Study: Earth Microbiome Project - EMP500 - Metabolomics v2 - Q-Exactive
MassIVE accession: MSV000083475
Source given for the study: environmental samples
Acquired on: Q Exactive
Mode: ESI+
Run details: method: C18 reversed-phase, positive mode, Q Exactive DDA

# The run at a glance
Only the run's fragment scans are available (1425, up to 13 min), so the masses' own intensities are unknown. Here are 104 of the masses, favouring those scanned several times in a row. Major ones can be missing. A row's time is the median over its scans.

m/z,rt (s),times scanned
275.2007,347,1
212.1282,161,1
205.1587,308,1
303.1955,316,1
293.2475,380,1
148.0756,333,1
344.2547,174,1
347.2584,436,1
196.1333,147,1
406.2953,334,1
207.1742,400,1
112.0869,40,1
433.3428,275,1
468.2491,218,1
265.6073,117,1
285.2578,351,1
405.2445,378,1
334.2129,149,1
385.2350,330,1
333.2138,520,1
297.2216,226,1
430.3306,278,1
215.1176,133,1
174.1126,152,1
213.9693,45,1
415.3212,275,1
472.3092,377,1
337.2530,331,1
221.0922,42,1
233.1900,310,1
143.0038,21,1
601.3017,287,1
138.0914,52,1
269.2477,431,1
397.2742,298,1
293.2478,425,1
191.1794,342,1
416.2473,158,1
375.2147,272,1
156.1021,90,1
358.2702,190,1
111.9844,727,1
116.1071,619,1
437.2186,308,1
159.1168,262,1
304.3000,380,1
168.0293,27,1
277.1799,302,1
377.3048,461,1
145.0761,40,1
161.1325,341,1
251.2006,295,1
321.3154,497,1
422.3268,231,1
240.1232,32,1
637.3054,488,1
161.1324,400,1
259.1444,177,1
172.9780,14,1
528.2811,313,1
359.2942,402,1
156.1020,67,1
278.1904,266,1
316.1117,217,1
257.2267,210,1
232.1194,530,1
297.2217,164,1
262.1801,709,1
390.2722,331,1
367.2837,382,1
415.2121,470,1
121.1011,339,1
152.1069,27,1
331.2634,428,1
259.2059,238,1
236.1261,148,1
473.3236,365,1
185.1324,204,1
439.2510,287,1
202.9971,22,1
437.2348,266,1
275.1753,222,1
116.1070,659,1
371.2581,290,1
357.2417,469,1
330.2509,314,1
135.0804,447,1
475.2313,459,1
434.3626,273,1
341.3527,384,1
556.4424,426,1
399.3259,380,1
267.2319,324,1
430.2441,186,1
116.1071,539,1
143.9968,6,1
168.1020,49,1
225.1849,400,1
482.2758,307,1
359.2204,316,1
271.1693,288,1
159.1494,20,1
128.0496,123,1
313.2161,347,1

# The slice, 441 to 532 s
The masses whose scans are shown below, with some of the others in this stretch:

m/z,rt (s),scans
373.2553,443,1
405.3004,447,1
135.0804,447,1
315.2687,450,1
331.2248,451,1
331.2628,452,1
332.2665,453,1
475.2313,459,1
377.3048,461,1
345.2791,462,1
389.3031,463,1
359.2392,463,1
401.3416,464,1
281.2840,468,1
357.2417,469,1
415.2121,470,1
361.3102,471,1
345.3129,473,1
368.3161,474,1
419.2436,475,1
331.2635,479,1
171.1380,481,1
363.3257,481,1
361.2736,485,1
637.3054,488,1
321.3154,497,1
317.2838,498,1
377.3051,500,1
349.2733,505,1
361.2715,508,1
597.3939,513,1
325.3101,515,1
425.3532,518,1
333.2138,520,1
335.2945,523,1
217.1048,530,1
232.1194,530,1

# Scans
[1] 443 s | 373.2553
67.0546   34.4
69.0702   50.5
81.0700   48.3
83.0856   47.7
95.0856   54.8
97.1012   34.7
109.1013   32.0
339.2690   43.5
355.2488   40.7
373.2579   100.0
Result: Fragments with one fitting formula: 97.1012 C7H13+, 95.0856 C7H11+, 83.0856 C6H11+, 81.0700 C6H9+, 69.0702 C5H9+. Tentative formulas, best first: C24H37OS+, score 0.19. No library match.

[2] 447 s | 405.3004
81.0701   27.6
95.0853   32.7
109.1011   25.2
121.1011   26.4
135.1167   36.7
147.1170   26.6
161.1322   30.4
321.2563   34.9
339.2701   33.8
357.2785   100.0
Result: Peaks explained: 357.2785 C24H37O2+, 161.1322 C12H17+, 109.1011 C8H13+, 95.0853 C7H11+, 81.0701 C6H9+. Composition C25H41O4+; not identified further. Class: Steroids and steroid derivatives.

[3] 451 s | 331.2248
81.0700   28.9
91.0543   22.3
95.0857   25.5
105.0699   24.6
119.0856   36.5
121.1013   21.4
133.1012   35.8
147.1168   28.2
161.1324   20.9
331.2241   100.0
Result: Composition C19H32NaO3+; not identified further. Another ion of the same compound would help confirm this.

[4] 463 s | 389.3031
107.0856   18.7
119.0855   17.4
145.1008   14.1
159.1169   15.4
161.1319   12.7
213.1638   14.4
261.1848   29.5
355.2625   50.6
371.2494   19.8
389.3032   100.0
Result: Tentative composition C23H42NaO3+. Another ion of the same compound would help confirm this.

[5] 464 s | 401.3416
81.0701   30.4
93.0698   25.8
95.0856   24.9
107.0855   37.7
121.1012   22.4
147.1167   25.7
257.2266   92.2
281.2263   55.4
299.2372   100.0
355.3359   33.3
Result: Fragments: 299.2372 C21H31O+, 257.2266 C19H29+, 107.0855 C8H11+. Composition C27H45O2+; not identified further. Class: Steroids and steroid derivatives.
Candidates for C27H44O2 [M+H]+, with the chance of each:
CCCCCCOC1CCC2(C)C(=CCC3C2CCC2(C)C(C(C)=O)CCC32)C1 22%
none of these 78%

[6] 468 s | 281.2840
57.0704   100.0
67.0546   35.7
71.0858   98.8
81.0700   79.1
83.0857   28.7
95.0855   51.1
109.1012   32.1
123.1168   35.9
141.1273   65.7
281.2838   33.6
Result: Peaks explained: 95.0855 C7H11+, 81.0700 C6H9+, 71.0858 C5H11+, 57.0704 C4H9+. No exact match. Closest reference: stearic acid, CCCCCCCCCCCCCCCCCC(=O)O ([M+H-H2O]+ 267.2682), shifted by +14.0157 (+CH2). (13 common, 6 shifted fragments) That gives C19H37O+. Reads as one more CH2 (methylated form or homolog). Treat the relationship as a lead only.

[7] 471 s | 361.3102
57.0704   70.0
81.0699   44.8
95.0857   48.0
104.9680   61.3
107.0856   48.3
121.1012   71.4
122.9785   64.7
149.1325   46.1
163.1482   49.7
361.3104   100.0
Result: Tentative composition C24H41O2+. May be an in-source fragment.

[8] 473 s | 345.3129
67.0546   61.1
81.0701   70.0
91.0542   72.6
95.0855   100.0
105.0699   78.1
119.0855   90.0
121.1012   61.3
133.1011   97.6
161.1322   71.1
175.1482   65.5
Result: Fragments with one fitting formula: 119.0855 C9H11+, 105.0699 C8H9+, 95.0855 C7H11+, 91.0542 C7H7+, 81.0701 C6H9+. Tentative formulas, best first: C22H42NaO+, score 0.10. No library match.

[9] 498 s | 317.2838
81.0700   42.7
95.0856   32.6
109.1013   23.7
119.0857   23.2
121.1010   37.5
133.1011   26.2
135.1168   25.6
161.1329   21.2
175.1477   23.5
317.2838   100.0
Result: Composition C22H37O+; not identified further.

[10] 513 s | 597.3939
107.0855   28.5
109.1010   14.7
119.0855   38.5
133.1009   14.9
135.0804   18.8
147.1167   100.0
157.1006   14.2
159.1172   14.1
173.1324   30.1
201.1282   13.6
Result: Assigned ions: 173.1324 C13H17+, 135.0804 C9H11O+, 119.0855 C9H11+, 107.0855 C8H11+. Composition C40H53O4+; not identified further. Class: Prenol lipids.

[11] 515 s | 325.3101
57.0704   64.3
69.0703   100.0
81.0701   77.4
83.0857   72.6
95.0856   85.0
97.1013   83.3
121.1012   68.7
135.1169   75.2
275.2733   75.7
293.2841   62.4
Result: Assigned product ions: 275.2733 C20H35+, 97.1013 C7H13+, 95.0856 C7H11+, 83.0857 C6H11+, 81.0701 C6H9+, 69.0703 C5H9+. Composition C21H41O2+; not identified further. Class: Fatty Acyls.

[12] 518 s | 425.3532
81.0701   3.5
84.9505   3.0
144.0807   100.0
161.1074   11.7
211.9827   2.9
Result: Assigned product ions: 161.1074 C10H13N2+, 144.0807 C10H10N+. C28H45N2O+; most likely C28H44N2O as [M+H]+. No structure assigned. Class: Indoles and derivatives.

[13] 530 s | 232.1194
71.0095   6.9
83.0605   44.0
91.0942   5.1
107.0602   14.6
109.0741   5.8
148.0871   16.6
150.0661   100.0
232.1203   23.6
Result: Tentative composition C11H14N5O+. The call may need more than this one scan.

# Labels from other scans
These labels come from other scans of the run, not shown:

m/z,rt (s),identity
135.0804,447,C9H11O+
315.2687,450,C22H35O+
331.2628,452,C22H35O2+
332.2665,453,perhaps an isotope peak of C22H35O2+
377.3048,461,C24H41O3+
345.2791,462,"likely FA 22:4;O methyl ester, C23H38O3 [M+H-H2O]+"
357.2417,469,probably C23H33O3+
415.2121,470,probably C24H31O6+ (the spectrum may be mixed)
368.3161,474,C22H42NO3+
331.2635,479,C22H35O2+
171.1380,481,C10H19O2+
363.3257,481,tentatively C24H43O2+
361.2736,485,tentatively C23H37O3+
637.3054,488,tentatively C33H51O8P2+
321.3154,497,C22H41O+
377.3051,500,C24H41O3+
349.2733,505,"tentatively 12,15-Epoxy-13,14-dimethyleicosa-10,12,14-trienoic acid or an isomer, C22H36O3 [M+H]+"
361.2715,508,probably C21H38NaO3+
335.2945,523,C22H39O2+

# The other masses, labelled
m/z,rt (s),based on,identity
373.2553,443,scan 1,not assigned
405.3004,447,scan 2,C25H41O4+
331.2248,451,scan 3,probably C19H32NaO3+
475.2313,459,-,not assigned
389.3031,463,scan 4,tentatively C23H42NaO3+
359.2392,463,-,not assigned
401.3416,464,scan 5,C27H45O2+
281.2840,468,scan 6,C19H37O+
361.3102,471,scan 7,tentatively C24H41O2+
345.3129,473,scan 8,not assigned
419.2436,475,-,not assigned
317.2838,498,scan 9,C22H37O+
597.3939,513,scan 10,C40H53O4+
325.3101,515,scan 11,C21H41O2+
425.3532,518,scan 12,probably C28H44N2O [M+H]+
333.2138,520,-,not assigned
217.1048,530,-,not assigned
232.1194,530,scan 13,tentatively C11H14N5O+